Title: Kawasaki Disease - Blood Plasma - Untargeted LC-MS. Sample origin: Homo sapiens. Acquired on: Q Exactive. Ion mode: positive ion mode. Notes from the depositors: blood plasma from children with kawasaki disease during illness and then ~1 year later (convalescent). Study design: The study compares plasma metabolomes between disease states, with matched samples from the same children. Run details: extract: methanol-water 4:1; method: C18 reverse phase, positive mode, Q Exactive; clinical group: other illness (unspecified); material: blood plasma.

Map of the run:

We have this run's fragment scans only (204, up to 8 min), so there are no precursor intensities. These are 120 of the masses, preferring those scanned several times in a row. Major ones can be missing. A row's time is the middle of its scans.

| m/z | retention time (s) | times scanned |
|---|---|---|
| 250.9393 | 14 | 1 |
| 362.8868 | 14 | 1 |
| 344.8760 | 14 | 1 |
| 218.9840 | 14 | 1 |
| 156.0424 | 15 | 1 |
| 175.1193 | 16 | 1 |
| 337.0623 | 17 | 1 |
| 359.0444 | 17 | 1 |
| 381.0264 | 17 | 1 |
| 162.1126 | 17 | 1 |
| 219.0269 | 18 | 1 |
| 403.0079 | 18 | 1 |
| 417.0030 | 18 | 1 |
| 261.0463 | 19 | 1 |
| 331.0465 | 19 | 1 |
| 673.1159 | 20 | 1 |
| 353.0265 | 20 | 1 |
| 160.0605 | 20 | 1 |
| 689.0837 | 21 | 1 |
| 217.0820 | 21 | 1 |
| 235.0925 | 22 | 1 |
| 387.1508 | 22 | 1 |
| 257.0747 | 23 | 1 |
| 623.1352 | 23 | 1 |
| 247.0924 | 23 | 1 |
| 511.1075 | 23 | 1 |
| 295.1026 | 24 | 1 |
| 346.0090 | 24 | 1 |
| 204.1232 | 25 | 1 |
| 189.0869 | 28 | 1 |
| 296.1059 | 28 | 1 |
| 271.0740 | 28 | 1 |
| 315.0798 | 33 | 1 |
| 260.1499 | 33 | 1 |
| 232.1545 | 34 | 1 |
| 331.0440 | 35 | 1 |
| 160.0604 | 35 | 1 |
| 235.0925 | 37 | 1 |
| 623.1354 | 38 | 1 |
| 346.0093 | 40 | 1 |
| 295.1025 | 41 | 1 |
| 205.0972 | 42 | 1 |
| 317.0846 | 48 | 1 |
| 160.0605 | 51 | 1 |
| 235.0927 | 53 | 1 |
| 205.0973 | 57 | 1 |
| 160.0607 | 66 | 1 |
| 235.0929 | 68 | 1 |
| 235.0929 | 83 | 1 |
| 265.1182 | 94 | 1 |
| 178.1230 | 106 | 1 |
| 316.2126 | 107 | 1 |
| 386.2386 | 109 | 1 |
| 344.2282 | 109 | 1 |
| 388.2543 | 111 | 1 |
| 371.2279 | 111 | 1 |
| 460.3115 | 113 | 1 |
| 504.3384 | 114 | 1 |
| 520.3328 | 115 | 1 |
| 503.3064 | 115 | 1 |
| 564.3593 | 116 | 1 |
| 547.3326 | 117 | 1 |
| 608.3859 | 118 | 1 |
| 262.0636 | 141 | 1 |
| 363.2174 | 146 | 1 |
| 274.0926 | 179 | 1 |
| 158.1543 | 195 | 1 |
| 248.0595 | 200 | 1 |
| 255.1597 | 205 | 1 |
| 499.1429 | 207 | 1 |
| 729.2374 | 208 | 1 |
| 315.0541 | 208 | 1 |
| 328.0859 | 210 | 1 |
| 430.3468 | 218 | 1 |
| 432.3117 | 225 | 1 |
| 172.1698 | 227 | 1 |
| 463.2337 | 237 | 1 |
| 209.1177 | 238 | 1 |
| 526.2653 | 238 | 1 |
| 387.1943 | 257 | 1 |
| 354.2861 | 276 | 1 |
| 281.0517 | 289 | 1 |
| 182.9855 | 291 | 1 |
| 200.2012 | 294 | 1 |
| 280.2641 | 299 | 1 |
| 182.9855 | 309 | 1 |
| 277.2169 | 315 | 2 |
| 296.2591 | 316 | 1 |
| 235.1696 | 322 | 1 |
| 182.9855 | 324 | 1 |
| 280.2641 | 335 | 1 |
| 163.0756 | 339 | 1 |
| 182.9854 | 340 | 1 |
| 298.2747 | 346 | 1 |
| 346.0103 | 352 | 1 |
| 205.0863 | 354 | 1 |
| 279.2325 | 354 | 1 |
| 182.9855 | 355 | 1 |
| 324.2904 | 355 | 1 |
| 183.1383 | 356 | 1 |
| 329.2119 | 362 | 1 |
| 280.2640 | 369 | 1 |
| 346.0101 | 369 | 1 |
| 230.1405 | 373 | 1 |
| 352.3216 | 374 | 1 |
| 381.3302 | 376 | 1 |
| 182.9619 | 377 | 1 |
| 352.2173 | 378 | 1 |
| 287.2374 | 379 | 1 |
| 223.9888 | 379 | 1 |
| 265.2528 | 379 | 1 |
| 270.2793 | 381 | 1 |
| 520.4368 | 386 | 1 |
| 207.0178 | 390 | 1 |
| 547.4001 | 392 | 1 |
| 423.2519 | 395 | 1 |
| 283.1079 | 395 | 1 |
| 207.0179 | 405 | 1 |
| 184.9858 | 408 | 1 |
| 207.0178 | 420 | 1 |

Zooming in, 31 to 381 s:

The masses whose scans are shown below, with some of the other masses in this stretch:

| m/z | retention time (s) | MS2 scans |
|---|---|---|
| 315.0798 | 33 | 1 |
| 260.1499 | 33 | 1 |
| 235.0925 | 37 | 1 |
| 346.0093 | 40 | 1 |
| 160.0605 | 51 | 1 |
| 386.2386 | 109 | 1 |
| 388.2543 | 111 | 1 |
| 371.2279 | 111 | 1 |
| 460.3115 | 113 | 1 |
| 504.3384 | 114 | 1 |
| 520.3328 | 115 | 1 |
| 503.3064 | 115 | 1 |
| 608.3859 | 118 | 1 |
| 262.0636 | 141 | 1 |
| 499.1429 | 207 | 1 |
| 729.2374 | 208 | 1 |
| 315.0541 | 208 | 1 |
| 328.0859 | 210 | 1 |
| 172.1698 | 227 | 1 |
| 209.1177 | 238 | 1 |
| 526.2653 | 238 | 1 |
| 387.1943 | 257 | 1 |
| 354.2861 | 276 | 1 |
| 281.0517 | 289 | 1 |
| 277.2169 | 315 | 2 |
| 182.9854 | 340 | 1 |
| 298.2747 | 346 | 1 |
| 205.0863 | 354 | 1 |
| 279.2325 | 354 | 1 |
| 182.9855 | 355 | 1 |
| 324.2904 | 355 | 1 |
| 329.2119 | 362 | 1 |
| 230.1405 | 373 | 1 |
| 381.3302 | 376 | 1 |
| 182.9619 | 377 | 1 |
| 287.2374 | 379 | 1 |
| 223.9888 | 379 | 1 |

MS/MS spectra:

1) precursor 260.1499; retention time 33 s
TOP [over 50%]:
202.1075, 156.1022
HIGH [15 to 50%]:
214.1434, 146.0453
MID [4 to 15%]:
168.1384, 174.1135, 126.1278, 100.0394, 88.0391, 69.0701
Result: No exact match. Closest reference: a known compound, CC(=O)OCC(NC(CC(C)C)C(=O)O)C(=O)O ([M+H]+ 262.1285), shifted by -1.9793 (+CH2 -O). That gives C12H21NO5 ([M+H]+). The formula is firmer than the structure.
Peak assignments:
- 214.1434 = C11H20NO3+ loss of CH2O2
- 202.1075 = C9H16NO4+ loss of C3H6O
- 174.1135 = C8H16NO3+ loss of C4H6O2
- 168.1384 = C10H18NO+ loss of C2H4O4
- 156.1022 = C8H14NO2+
- 146.0453 = C5H8NO4+
- 126.1278 = C8H16N+
- 100.0394 = C4H6NO2+
- 88.0391 = C3H6NO2+
- 69.0701 = C5H9+

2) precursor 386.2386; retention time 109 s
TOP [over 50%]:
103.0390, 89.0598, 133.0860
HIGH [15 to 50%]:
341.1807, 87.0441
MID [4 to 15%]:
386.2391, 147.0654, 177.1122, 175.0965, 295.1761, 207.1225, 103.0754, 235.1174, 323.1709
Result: Likely formula C16H32O9 ([M+NH4]+, ion C16H36NO9+). (p = 0.97).
Peak assignments:
- 386.2391 = C16H36NO9+ precursor
- 341.1807 = C14H29O9+ loss of C2H7N
- 323.1709 = C14H27O8+
- 295.1761 = C13H27O7+ loss of C3H9NO2
- 207.1225 = C9H19O5+
- 177.1122 = C8H17O4+
- 175.0965 = C8H15O4+
- 147.0654 = C6H11O4+
- 133.0860 = C6H13O3+
- 103.0754 = C5H11O2+
- 103.0390 = C4H7O3+
- 89.0598 = C4H9O2+
- 87.0441 = C4H7O2+
Structure candidates for C16H32O9 [M+NH4]+, most likely first:
- CCOC(=O)COCCOCCOCCOCCOCCOCCO 14%
- none of these 86%

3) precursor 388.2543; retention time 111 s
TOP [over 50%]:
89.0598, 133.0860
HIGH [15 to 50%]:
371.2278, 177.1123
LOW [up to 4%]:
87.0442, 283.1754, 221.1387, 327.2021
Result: Best structure, with high confidence: Octaethylene glycol, OCCOCCOCCOCCOCCOCCOCCOCCO (C16H34O9, [M+NH4]+). (p = 0.91).
Peak assignments:
- 371.2278 = C16H35O9+ loss of NH3
- 177.1123 = C8H17O4+ (*CCOCCOCCOCCO)
- 133.0860 = C6H13O3+ (*CCOCCOCCO)
- 89.0598 = C4H9O2+ (*CCOCCO)
Structure candidates for C16H34O9 [M+NH4]+, most likely first:
- Octaethylene glycol, OCCOCCOCCOCCOCCOCCOCCOCCO 91%
- none of these 9%

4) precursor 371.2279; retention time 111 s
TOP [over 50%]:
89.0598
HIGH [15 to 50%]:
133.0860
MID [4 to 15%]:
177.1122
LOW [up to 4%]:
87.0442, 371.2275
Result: Appears at about the same time as scan 3, and the two masses fit one molecule, C16H34O9, as [M+NH4]+ there and [M+H]+ here. Best structure, with high confidence: Octaethylene glycol, OCCOCCOCCOCCOCCOCCOCCOCCO (C16H34O9, [M+H]+). (p = 0.92).
Peak assignments:
- 371.2275 = C16H35O9+ precursor
- 177.1122 = C8H17O4+ (*CCOCCOCCOCCO)
- 133.0860 = C6H13O3+ (*CCOCCOCCO)
- 89.0598 = C4H9O2+ (*CCOCCO)
Structure candidates for C16H34O9 [M+H]+, most likely first:
- Octaethylene glycol, OCCOCCOCCOCCOCCOCCOCCOCCO 92%
- none of these 8%

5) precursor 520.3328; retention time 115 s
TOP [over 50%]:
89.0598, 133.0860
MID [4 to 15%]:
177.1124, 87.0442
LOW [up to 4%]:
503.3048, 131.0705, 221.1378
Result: Neutral formula C22H46O12 ([M+NH4]+); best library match undecaethylene glycol, SMILES OCCOCCOCCOCCOCCOCCOCCOCCOCCOCCOCCO. No standard was run, so an isomer is possible.
Peak assignments:
- 503.3048 = C22H47O12+ loss of NH3
- 221.1378 = C10H21O5+ (*CCOCCOCCOCCOCCO)
- 177.1124 = C8H17O4+ (*CCOCCOCCOCCO)
- 133.0860 = C6H13O3+ (*CCOCCOCCO)
- 131.0705 = C6H11O3+
- 89.0598 = C4H9O2+ (*CCOCCO)
- 87.0442 = C4H7O2+

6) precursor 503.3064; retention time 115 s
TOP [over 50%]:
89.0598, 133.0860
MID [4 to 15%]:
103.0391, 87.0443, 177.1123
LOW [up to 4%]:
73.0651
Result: Appears at about the same time as scan 5, and together they fit one molecule, C22H46O12, as [M+NH4]+ there and [M+H]+ here. Best structure, with high confidence: undecaethylene glycol, OCCOCCOCCOCCOCCOCCOCCOCCOCCOCCOCCO (C22H46O12, [M+H]+). (p = 0.97). Class: Organooxygen compounds.
Peak assignments:
- 177.1123 = C8H17O4+ (*CCOCCOCCOCCO)
- 133.0860 = C6H13O3+ (*CCOCCOCCO)
- 103.0391 = C4H7O3+
- 89.0598 = C4H9O2+ (*CCOCCO)
- 87.0443 = C4H7O2+
Structure candidates for C22H46O12 [M+H]+, most likely first:
- undecaethylene glycol, OCCOCCOCCOCCOCCOCCOCCOCCOCCOCCOCCO 97%
- none of these 3%

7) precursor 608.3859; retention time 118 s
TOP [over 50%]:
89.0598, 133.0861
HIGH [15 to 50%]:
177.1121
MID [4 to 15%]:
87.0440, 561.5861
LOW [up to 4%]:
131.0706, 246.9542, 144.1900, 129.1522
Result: Best structure, with high confidence: HO-PEG13-OH, OCCOCCOCCOCCOCCOCCOCCOCCOCCOCCOCCOCCOCCO (C26H54O14, [M+NH4]+). (p = 0.97).
Peak assignments:
- 177.1121 = C8H17O4+ (*CCOCCOCCOCCO)
- 133.0861 = C6H13O3+ (*CCOCCOCCO)
- 89.0598 = C4H9O2+ (*CCOCCO)
- 87.0440 = C4H7O2+
Structure candidates for C26H54O14 [M+NH4]+, most likely first:
- HO-PEG13-OH, OCCOCCOCCOCCOCCOCCOCCOCCOCCOCCOCCOCCOCCO 97%
- none of these 3%

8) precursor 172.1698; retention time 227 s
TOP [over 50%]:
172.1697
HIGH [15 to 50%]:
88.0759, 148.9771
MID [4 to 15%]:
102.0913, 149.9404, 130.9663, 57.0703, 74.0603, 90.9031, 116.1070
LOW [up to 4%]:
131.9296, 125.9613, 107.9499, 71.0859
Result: Likely formula C10H21NO ([M+H]+, ion C10H22NO+). (p = 0.97).
Peak assignments:
- 172.1697 = C10H22NO+ precursor
- 116.1070 = C6H14NO+ loss of C4H8
- 102.0913 = C5H12NO+ loss of C5H10
- 88.0759 = C4H10NO+ loss of C6H12
- 74.0603 = C3H8NO+ loss of C7H14
- 71.0859 = C5H11+
- 57.0703 = C4H9+
Structure candidates for C10H21NO [M+H]+, most likely first:
- Decanamide, CCCCCCCCCC(N)=O 48%
- none of these 52%

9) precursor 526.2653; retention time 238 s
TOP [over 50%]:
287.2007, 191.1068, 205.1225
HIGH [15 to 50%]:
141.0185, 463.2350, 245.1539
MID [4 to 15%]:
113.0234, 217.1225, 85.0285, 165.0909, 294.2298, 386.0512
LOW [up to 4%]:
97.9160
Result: Likely formula C26H36O10 ([M+NH4]+, ion C26H40NO10+). (p = 0.93).
Peak assignments:
- 463.2350 = C25H35O8+ loss of CH5NO2
- 287.2007 = C19H27O2+
- 245.1539 = C16H21O2+
- 217.1225 = C14H17O2+
- 205.1225 = C13H17O2+
- 191.1068 = C12H15O2+
- 165.0909 = C10H13O2+
- 141.0185 = C6H5O4+
- 113.0234 = C5H5O3+
- 85.0285 = C4H5O2+

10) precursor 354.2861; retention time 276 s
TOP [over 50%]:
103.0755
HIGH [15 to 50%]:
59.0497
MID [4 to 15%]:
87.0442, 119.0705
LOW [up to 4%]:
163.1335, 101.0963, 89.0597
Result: Likely formula C17H36O6 ([M+NH4]+, ion C17H40NO6+). (p = 0.95).
Peak assignments:
- 119.0705 = C5H11O3+
- 103.0755 = C5H11O2+
- 87.0442 = C4H7O2+
- 59.0497 = C3H7O+
Structure candidates for C17H36O6 [M+NH4]+, most likely first:
- CCCCOCCOCCOCOCCOCCOCCCC 42%
- none of these 58%

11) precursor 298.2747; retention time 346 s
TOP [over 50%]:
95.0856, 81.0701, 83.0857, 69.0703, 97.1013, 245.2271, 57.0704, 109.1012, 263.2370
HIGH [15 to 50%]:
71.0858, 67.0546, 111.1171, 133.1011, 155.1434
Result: Composition C18H36NO2+; not identified further. (p = 1.00).
Peak assignments:
- 263.2370 = C18H31O+ loss of H2O + NH3
- 245.2271 = C18H29+ loss of 2 H2O + NH3
- 155.1434 = C10H19O+
- 133.1011 = C10H13+
- 111.1171 = C8H15+
- 109.1012 = C8H13+
- 97.1013 = C7H13+
- 95.0856 = C7H11+
- 83.0857 = C6H11+
- 81.0701 = C6H9+
- 71.0858 = C5H11+
- 69.0703 = C5H9+
- 67.0546 = C5H7+
- 57.0704 = C4H9+

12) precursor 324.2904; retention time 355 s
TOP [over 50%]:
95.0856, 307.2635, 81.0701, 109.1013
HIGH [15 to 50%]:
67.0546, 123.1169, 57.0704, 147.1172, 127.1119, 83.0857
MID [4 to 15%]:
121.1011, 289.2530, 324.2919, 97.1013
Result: Composition C20H38NO2+; not identified further. (p = 1.00).
Peak assignments:
- 324.2919 = C20H38NO2+ precursor
- 307.2635 = C20H35O2+ loss of NH3
- 289.2530 = C20H33O+ loss of H2O + NH3
- 147.1172 = C11H15+
- 127.1119 = C8H15O+
- 123.1169 = C9H15+
- 121.1011 = C9H13+
- 109.1013 = C8H13+
- 97.1013 = C7H13+
- 95.0856 = C7H11+
- 83.0857 = C6H11+
- 81.0701 = C6H9+
- 67.0546 = C5H7+
- 57.0704 = C4H9+

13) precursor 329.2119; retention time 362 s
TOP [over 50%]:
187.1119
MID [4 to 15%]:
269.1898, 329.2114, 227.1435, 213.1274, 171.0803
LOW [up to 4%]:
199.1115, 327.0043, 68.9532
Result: Composition C21H29O3+; not identified further. (p = 1.00).
Peak assignments:
- 329.2114 = C21H29O3+ precursor
- 269.1898 = C19H25O+ loss of C2H4O2
- 227.1435 = C16H19O+
- 213.1274 = C15H17O+
- 187.1119 = C13H15O+
- 171.0803 = C12H11O+

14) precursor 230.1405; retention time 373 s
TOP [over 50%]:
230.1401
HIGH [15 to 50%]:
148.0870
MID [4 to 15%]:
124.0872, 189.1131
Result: Composition C12H16N5+; not identified further. (p = 0.99).
Peak assignments:
- 230.1401 = C12H16N5+ precursor
- 189.1131 = C10H13N4+ loss of C2H3N
- 148.0870 = C8H10N3+ loss of C4H6N2
- 124.0872 = C6H10N3+

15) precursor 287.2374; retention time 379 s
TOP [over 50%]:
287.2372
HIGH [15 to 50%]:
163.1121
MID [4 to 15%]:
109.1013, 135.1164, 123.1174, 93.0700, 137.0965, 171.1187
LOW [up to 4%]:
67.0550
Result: Composition C20H31O+; not identified further. (p = 1.00).
Peak assignments:
- 287.2372 = C20H31O+ precursor
- 163.1121 = C11H15O+
- 137.0965 = C9H13O+
- 135.1164 = C10H15+
- 123.1174 = C9H15+
- 109.1013 = C8H13+
- 93.0700 = C7H9+
- 67.0550 = C5H7+
Structure candidates for C20H30O [M+H]+, most likely first:
- CC12CC3C4(CCC5C(C)(C)CCCC5(C)C34C1)CC2=O 24%
- C=CC1(C)CCC2=C(CC(=O)C3C(C)(C)CCCC23C)C1 10%
- CC12CCC3(C1)C(=CC2=O)CCC1C(C)(C)CCCC13C 6%
- C=C1CC23CCC4C(C)(C)CCCC4(C)C2CCC(=O)C13 5%
- CC(C=CC=C(C)CCC1=C(C)CCCC1(C)C)=CC=O 4%
- none of these 51%

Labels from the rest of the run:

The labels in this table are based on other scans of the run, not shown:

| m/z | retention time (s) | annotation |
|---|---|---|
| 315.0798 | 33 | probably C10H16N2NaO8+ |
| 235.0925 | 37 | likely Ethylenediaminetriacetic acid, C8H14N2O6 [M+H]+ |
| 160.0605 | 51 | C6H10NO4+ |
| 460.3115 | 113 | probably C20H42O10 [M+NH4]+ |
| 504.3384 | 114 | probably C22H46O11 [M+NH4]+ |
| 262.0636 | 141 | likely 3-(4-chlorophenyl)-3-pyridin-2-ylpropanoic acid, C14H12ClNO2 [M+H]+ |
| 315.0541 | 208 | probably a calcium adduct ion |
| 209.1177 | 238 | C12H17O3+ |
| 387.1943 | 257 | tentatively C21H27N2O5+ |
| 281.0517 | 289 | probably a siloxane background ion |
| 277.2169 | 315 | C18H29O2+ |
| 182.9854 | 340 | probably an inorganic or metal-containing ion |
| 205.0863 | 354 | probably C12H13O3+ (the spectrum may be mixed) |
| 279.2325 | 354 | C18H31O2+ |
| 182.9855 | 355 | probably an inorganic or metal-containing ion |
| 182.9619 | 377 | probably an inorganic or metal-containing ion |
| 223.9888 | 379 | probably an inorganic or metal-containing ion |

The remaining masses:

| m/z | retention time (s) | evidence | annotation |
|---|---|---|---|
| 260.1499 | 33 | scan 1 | probably C12H21NO5 [M+H]+ |
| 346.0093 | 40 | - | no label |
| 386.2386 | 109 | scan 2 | probably C16H32O9 [M+NH4]+ |
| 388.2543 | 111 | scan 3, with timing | probably [M+NH4]+ of the molecule that gives 371.2279 (Octaethylene glycol), usually a lab contaminant |
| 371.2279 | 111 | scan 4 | Octaethylene glycol, C16H34O9 [M+H]+, usually a lab contaminant |
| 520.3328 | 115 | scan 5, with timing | probably [M+NH4]+ of the molecule that gives 503.3064 (undecaethylene glycol), usually a lab contaminant |
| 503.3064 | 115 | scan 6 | undecaethylene glycol, C22H46O12 [M+H]+, usually a lab contaminant |
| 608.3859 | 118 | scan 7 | HO-PEG13-OH, C26H54O14 [M+NH4]+, usually a lab contaminant |
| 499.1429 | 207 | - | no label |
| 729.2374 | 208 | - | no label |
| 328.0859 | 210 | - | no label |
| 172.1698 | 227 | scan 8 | probably C10H21NO [M+H]+ |
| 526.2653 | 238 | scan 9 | probably C26H36O10 [M+NH4]+ |
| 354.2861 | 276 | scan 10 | probably C17H36O6 [M+NH4]+ |
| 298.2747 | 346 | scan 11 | C18H36NO2+ |
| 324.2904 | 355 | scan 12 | C20H38NO2+ |
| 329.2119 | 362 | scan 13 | C21H29O3+ |
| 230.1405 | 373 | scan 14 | C12H16N5+ |
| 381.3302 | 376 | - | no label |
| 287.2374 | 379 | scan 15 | C20H31O+ |

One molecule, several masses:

- At 111 s, 2 masses probably come from one molecule, Octaethylene glycol (C16H34O9), usually a lab contaminant: 371.2279 [M+H]+ and 388.2543 [M+NH4]+.
- At 115 s, 2 masses probably come from one molecule, undecaethylene glycol (C22H46O12), usually a lab contaminant: 503.3064 [M+H]+ and 520.3328 [M+NH4]+.